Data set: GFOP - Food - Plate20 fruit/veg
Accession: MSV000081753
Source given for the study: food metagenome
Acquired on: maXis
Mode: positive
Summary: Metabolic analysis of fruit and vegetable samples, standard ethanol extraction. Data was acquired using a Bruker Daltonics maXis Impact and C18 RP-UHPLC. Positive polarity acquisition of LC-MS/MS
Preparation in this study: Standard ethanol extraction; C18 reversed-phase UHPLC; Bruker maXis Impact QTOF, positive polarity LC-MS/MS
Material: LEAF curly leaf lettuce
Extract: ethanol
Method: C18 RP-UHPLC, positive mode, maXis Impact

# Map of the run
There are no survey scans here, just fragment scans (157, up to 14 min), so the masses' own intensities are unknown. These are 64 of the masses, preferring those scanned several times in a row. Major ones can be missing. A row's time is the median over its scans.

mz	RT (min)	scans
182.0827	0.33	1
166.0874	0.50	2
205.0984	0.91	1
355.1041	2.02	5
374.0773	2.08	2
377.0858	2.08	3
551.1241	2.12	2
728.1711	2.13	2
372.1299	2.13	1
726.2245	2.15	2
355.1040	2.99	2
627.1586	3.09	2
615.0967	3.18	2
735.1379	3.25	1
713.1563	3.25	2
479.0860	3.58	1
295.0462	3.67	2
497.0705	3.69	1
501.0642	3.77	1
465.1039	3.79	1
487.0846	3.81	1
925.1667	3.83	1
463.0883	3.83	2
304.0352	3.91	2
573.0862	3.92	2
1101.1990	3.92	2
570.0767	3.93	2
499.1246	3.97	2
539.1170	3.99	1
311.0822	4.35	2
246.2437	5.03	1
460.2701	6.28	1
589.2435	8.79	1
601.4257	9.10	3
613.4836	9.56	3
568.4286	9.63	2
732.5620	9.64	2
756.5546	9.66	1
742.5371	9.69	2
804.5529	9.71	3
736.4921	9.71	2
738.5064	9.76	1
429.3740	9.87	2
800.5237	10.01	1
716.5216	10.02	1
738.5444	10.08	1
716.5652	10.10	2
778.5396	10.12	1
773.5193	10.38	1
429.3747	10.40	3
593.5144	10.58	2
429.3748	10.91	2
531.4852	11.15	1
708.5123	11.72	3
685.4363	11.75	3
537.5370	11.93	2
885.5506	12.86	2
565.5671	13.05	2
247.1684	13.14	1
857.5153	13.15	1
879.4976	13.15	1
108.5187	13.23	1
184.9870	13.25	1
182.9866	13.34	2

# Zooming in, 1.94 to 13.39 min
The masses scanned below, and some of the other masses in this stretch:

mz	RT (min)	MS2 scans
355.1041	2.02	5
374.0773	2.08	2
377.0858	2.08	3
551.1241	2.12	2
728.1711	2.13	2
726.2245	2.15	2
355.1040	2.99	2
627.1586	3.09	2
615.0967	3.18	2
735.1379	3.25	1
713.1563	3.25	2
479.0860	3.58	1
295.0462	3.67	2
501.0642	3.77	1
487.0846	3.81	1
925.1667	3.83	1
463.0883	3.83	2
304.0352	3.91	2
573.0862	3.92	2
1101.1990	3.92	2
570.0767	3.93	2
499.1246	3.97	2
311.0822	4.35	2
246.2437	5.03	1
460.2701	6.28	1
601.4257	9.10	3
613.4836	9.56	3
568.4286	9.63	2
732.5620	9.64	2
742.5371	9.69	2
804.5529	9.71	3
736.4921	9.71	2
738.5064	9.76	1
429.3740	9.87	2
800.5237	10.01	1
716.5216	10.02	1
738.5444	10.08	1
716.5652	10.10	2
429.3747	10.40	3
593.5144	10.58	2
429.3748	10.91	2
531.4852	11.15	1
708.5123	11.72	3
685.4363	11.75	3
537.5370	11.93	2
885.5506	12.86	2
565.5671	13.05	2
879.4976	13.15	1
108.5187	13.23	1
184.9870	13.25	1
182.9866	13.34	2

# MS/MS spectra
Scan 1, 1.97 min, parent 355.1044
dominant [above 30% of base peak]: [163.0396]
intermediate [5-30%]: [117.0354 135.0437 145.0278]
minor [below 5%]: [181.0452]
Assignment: [M+H]+ of C16H18O9; best candidate, uncertain: Chlorogenic Acid, O=C(C=Cc1ccc(O)c(O)c1)OC1CC(O)(C(=O)O)CC(O)C1O.
Structure candidates for C16H18O9 [M+H]+, most likely first: Chlorogenic Acid, O=C(C=Cc1ccc(O)c(O)c1)OC1CC(O)(C(=O)O)CC(O)C1O, p=0.69; Cryptochlorogenic acid, O=C(C=Cc1ccc(O)c(O)c1)OC1C(O)CC(O)(C(=O)O)CC1O, p=0.04; not listed, p=0.27

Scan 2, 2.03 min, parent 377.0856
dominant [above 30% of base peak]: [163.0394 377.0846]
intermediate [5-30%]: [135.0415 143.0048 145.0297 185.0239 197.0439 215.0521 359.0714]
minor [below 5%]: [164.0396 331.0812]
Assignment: Appears at about the same time as scan 1, and the two masses fit one molecule, C16H18O9, as [M+H]+ there and [M+Na]+ here. Assigned product ions: 215.0521 C7H12NaO6+, 145.0297 C9H5O2+, 135.0415 C6H8NaO2+. Formula C16H18O9, ion [M+Na]+. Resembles Chlorogenic Acid (O=C(C=Cc1ccc(O)c(O)c1)OC1CC(O)(C(=O)O)CC(O)C1O) but not peak for peak; possibly an isomer. The spectrum does not separate it from Cryptochlorogenic acid (O=C(C=Cc1ccc(O)c(O)c1)OC1C(O)CC(O)(C(=O)O)CC1O).

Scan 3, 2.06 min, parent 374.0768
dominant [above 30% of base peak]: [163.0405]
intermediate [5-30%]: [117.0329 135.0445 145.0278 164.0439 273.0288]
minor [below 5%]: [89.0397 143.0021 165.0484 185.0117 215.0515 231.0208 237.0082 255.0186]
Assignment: Tentative formulas, best first: C13H17N3O8P+, score 0.36.

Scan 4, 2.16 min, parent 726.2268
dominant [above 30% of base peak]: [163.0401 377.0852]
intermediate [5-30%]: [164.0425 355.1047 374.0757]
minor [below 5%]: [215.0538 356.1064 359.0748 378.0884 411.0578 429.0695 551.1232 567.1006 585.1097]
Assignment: [2M+NH4]+ of C16H18O9; best candidate, uncertain: Chlorogenic Acid, O=C(C=Cc1ccc(O)c(O)c1)OC1CC(O)(C(=O)O)CC(O)C1O. This ion alone may not settle the call.

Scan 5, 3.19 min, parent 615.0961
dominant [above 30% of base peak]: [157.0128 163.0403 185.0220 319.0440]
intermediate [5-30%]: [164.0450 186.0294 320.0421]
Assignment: Tentative formulas, best first: C26H24NaO16+, score 0.19.

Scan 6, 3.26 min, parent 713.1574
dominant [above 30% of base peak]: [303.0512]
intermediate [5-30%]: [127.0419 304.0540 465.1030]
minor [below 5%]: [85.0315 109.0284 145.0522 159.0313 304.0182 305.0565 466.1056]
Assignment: Tentatively O=C(O)CC(=O)OCC1OC(Oc2c(-c3ccc(OC4OC(CO)C(O)C(O)C4O)c(O)c3)oc3cc(O)cc(O)c3c2=O)C(O)C(O)C1O or a related isomer (C30H32O20, [M+H]+).
Structure candidates for C30H32O20 [M+H]+, most likely first: O=C(O)CC(=O)OCC1OC(Oc2c(-c3ccc(OC4OC(CO)C(O)C(O)C4O)c(O)c3)oc3cc(O)cc(O)c3c2=O)C(O)C(O)C1O, p=0.13; not listed, p=0.87

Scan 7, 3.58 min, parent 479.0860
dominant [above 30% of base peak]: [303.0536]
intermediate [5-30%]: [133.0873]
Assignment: Precursor loses C6H8O6 to 303.0536. C21H19O13+; most likely C21H18O13 as [M+H]+. No structure assigned. Likely class: Flavonoids. This scan alone may not settle the call.

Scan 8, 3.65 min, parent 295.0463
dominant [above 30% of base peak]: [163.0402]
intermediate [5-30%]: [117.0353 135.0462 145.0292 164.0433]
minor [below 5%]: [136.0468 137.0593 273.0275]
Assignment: The ion is C13H11O8+.

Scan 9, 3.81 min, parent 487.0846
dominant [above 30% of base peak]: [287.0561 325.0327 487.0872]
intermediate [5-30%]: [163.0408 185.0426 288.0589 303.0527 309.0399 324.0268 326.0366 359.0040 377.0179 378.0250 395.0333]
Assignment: Precursor loses C6H10O5 to 325.0327. Assigned product ions: 325.0327 C15H10NaO7+, 185.0426 C6H10NaO5+, 163.0408 C9H7O3+. Likely Hyperoside, O=c1c(OC2OC(CO)C(O)C(O)C2O)c(-c2ccc(O)c(O)c2)oc2cc(O)cc(O)c12 or a close isomer (C21H20O12, [M+Na]+). Likely class: Flavonoids.

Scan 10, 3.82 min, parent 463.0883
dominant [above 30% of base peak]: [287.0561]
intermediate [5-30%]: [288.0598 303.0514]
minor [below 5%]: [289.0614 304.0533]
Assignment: Precursor loses C6H8O6 to 287.0561. The ion is C21H19O12+. Likely class: Flavonoids. This scan alone may not settle the call.
Structure candidates, most likely first: O=C(O)C1OC(Oc2cc3c(O)cc(O)cc3[o+]c2-c2ccc(O)c(O)c2)C(O)C(O)C1O as [M]+, p=0.08; O=C(O)C1OC(Oc2cc(O)c3cc(O)c(-c4ccc(O)c(O)c4)[o+]c3c2)C(O)C(O)C1O as [M]+, p=0.04; Luteolin 7-glucuronide, O=C(O)C1OC(Oc2cc(O)c3c(=O)cc(-c4ccc(O)c(O)c4)oc3c2)C(O)C(O)C1O as [M+H]+, p=0.03; not listed, p=0.85

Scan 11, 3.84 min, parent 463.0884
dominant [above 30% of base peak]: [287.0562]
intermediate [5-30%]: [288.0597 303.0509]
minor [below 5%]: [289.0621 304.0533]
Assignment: Precursor loses C6H8O6 to 287.0562. The ion is C21H19O12+. Likely class: Flavonoids. This scan alone may not settle the call.
Structure candidates, most likely first: O=C(O)C1OC(Oc2cc3c(O)cc(O)cc3[o+]c2-c2ccc(O)c(O)c2)C(O)C(O)C1O as [M]+, p=0.09; O=C(O)C1OC(Oc2cc(O)c3cc(O)c(-c4ccc(O)c(O)c4)[o+]c3c2)C(O)C(O)C1O as [M]+, p=0.05; Luteolin 7-glucuronide, O=C(O)C1OC(Oc2cc(O)c3c(=O)cc(-c4ccc(O)c(O)c4)oc3c2)C(O)C(O)C1O as [M+H]+, p=0.03; not listed, p=0.83

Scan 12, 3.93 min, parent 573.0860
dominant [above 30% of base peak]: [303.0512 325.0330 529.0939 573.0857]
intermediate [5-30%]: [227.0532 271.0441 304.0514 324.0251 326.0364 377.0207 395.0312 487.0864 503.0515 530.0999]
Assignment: Precursor loses CO2 to 529.0939, C3H2O3 to 487.0864. Fragments: 529.0939 C23H22NaO13+, 325.0330 C15H10NaO7+. Likely Quercetin 3-O-malonylglucoside, O=C(O)CC(=O)OCC1OC(Oc2c(-c3ccc(O)c(O)c3)oc3cc(O)cc(O)c3c2=O)C(O)C(O)C1O or a close isomer (C24H22O15, [M+Na]+). Likely class: Flavonoids.

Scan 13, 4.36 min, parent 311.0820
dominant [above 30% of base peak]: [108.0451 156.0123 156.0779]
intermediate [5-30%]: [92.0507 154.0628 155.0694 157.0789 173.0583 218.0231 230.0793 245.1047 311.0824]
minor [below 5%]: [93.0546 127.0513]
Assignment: Likely Sulfadimethoxine, COc1cc(NS(=O)(=O)c2ccc(N)cc2)nc(OC)n1 (C12H14N4O4S, [M+H]+). Likely class: Benzene and substituted derivatives.
Structure candidates for C12H14N4O4S [M+H]+, most likely first: Sulfadimethoxine, COc1cc(NS(=O)(=O)c2ccc(N)cc2)nc(OC)n1, p=0.79; sulphamoprine, COc1cc(OC)nc(NS(=O)(=O)c2ccc(N)cc2)n1, p=0.09; Sulfadoxine, COc1ncnc(NS(=O)(=O)c2ccc(N)cc2)c1OC, p=0.05; not listed, p=0.07

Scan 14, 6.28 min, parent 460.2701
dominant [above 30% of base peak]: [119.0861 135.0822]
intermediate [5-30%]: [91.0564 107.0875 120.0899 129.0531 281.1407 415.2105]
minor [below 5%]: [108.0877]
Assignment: Best ion formula, uncertain: C26H38NO6+. This scan alone may not settle the call.

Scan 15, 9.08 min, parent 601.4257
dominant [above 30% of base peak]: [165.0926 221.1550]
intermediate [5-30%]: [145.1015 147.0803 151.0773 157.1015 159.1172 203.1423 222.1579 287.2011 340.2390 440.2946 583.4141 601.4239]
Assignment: Best ion formula, uncertain: C40H57O4+.

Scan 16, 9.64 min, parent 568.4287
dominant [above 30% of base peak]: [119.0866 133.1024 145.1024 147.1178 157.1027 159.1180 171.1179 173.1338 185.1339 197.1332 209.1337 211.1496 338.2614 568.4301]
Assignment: By mass alone: 157.1027 C12H13+, 145.1024 C11H13+, 133.1024 C10H13+, 119.0866 C9H11+.

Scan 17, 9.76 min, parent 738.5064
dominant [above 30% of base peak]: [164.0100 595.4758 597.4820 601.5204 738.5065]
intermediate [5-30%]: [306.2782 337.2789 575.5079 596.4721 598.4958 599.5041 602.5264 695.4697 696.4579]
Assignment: Precursor loses C3H6 to 696.4579. Peaks explained: 696.4579 C36H68NNaO8P+, 695.4697 C37H69NaO8P+, 601.5204 C37H70NaO4+, 599.5041 C37H68NaO4+, 306.2782 C18H37NNaO+, 164.0100 C2H8NNaO4P+. C39H74NNaO8P+; most likely C39H74NO8P as [M+Na]+. No structure assigned. Likely class: Glycerophospholipids.

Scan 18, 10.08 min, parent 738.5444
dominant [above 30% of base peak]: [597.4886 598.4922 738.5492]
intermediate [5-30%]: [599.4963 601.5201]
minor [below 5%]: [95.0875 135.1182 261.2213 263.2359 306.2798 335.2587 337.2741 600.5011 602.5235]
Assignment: Tentatively the lipid HexCer 34:1;O3 (C40H77NO9, [M+Na]+). This ion alone may not settle the call.

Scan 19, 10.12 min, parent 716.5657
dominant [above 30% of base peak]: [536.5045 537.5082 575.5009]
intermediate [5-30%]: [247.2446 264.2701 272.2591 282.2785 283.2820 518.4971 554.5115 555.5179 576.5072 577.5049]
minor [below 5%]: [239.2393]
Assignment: Appears at about the same time as scan 18, and together they fit one molecule, C40H77NO9, as [M+Na]+ there and [M+H]+ here. So this ion is probably C40H78NO9+.

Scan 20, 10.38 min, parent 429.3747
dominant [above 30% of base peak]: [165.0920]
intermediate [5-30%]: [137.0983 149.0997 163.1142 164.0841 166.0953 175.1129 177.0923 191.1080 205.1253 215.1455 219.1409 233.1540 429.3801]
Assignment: Peaks explained: 191.1080 C12H15O2+, 165.0920 C10H13O2+. C29H49O2+; most likely C29H48O2 as [M+H]+. No structure assigned. Likely class: Prenol lipids.

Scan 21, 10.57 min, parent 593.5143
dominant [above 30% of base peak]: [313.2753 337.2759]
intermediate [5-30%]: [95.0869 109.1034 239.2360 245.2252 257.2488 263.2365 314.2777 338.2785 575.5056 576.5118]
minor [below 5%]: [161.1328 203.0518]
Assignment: Precursor loses H2O to 575.5056. Fragments: 337.2759 C21H37O3+, 313.2753 C19H37O3+. Best ion formula, uncertain: C37H69O5+.

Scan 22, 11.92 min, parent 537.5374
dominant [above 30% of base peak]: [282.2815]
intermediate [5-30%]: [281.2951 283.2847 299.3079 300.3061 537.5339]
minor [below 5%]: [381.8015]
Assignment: Fragments: 299.3079 C18H39N2O+, 282.2815 C18H36NO+. Tentatively N-[2-(hexadecanoylamino)ethyl]hexadecanamide, CCCCCCCCCCCCCCCC(=O)NCCNC(=O)CCCCCCCCCCCCCCC or a related isomer (C34H68N2O2, [M+H]+). Likely class: Fatty Acyls.

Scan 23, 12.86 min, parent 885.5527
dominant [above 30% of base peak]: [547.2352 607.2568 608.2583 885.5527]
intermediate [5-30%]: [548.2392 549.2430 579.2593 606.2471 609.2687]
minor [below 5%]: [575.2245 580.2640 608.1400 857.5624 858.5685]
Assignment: Assigned ions: 607.2568 C35H35N4O6+, 547.2352 C33H31N4O4+. C55H73N4O6+; most likely C55H72N4O6 as [M+H]+. No structure assigned. Likely class: Tetrapyrroles and derivatives.

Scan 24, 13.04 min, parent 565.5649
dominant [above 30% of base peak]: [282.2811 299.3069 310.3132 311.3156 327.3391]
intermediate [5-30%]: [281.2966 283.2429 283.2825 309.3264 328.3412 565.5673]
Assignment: Fragment formulas: 327.3391 C20H43N2O+, 310.3132 C20H40NO+, 309.3264 C20H41N2+, 299.3069 C18H39N2O+, 282.2811 C18H36NO+, 281.2966 C18H37N2+. Likely N-[2-(hexadecanoylamino)ethyl]octadecanamide, CCCCCCCCCCCCCCCCCC(=O)NCCNC(=O)CCCCCCCCCCCCCCC or a close isomer (C36H72N2O2, [M+H]+). Likely class: Fatty Acyls.

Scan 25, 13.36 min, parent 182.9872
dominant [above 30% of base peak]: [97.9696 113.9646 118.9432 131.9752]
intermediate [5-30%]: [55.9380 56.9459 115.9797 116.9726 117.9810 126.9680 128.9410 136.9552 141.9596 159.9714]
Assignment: Reads as inorganic or metal-containing ion.

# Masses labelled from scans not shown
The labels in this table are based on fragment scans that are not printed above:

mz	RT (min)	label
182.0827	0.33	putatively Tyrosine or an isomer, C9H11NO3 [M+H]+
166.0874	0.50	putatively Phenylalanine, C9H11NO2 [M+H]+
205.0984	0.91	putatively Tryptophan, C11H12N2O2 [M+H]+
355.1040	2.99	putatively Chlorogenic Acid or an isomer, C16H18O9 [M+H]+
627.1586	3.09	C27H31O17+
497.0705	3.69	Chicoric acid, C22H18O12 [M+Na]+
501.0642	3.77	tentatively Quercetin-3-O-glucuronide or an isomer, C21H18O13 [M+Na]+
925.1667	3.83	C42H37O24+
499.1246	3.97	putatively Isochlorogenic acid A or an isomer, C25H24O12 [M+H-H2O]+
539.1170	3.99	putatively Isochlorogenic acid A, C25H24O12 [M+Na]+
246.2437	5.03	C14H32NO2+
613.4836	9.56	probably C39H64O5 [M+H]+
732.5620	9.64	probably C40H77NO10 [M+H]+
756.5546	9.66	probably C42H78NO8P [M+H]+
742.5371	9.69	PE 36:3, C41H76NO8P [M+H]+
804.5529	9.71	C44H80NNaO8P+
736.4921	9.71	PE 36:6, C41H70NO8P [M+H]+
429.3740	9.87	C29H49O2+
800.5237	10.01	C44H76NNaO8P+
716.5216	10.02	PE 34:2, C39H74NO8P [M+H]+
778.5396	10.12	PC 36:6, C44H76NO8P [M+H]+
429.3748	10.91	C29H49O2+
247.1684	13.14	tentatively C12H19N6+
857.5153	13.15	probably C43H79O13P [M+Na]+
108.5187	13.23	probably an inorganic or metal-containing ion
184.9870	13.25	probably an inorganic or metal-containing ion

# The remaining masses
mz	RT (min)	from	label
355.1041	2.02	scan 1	tentatively Chlorogenic Acid, C16H18O9 [M+H]+
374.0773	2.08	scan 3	not assigned
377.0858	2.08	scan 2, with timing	probably [M+Na]+ of the molecule that gives 355.1041 (tentatively Chlorogenic Acid)
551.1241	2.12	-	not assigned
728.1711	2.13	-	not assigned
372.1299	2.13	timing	probably [M+NH4]+ of the molecule that gives 726.2245 (tentatively Chlorogenic Acid)
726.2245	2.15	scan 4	tentatively Chlorogenic Acid, C16H18O9 [2M+NH4]+
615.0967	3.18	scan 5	not assigned
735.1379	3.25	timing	probably [M+Na]+ of the molecule that gives 713.1563 (C30H32O20)
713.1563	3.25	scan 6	tentatively O=C(O)CC(=O)OCC1OC(Oc2c(-c3ccc(OC4OC(CO)C(O)C(O)C4O)c(O)c3)oc3cc(O)cc(O)c3c2=O)C(O)C(O)C1O or an isomer, C30H32O20 [M+H]+
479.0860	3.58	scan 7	probably C21H18O13 [M+H]+
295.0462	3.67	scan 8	C13H11O8+
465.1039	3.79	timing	probably [M+H]+ of the molecule that gives 487.0846 (likely Hyperoside or an isomer)
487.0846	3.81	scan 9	likely Hyperoside or an isomer, C21H20O12 [M+Na]+
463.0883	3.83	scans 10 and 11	probably C21H19O12+
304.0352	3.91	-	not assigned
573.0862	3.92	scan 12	likely Quercetin 3-O-malonylglucoside or an isomer, C24H22O15 [M+Na]+
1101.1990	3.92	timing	probably [2M+H]+ of the molecule that gives 573.0862 (likely Quercetin 3-O-malonylglucoside or an isomer)
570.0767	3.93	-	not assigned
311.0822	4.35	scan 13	likely Sulfadimethoxine, C12H14N4O4S [M+H]+, often an added standard
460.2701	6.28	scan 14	tentatively C26H38NO6+
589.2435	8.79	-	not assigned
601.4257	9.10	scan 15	tentatively C40H57O4+
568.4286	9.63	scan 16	not assigned
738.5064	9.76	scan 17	probably C39H74NO8P [M+Na]+
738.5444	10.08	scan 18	tentatively HexCer 34:1;O3, C40H77NO9 [M+Na]+
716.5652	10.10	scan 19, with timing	probably [M+H]+ of the molecule that gives 738.5444 (tentatively HexCer 34:1;O3)
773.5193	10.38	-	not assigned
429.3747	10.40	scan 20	probably C29H48O2 [M+H]+
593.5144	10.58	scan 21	tentatively C37H69O5+
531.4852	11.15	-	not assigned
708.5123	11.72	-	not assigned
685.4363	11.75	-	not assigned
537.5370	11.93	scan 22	tentatively N-[2-(hexadecanoylamino)ethyl]hexadecanamide or an isomer, C34H68N2O2 [M+H]+, usually a lab contaminant
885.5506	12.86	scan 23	probably C55H72N4O6 [M+H]+
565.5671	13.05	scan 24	likely N-[2-(hexadecanoylamino)ethyl]octadecanamide or an isomer, C36H72N2O2 [M+H]+, usually a lab contaminant
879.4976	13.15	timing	probably [M+2Na-H]+ of the molecule that gives 857.5153 (C43H79O13P)
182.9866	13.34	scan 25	probably an inorganic or metal-containing ion

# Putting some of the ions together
- At 2.02 min, 2 masses probably come from one molecule, tentatively Chlorogenic Acid (C16H18O9): 355.1041 [M+H]+ and 377.0858 [M+Na]+.
- At 2.15 min, 2 masses probably come from one molecule, tentatively Chlorogenic Acid (C16H18O9): 726.2245 [2M+NH4]+ and 372.1299 [M+NH4]+.
- At 3.25 min, 2 masses probably come from one molecule, tentatively O=C(O)CC(=O)OCC1OC(Oc2c(-c3ccc(OC4OC(CO)C(O)C(O)C4O)c(O)c3)oc3cc(O)cc(O)c3c2=O)C(O)C(O)C1O or an isomer (C30H32O20): 713.1563 [M+H]+ and 735.1379 [M+Na]+.
- At 3.81 min, 2 masses probably come from one molecule, likely Hyperoside or an isomer (C21H20O12): 487.0846 [M+Na]+ and 465.1039 [M+H]+.
- At 3.92 min, 2 masses probably come from one molecule, likely Quercetin 3-O-malonylglucoside or an isomer (C24H22O15): 573.0862 [M+Na]+ and 1101.1990 [2M+H]+.
- At 10.08 min, 2 masses probably come from one molecule, tentatively HexCer 34:1;O3 (C40H77NO9): 738.5444 [M+Na]+ and 716.5652 [M+H]+.
- At 13.15 min, 2 masses probably come from one molecule, C43H79O13P: 857.5153 [M+Na]+ and 879.4976 [M+2Na-H]+.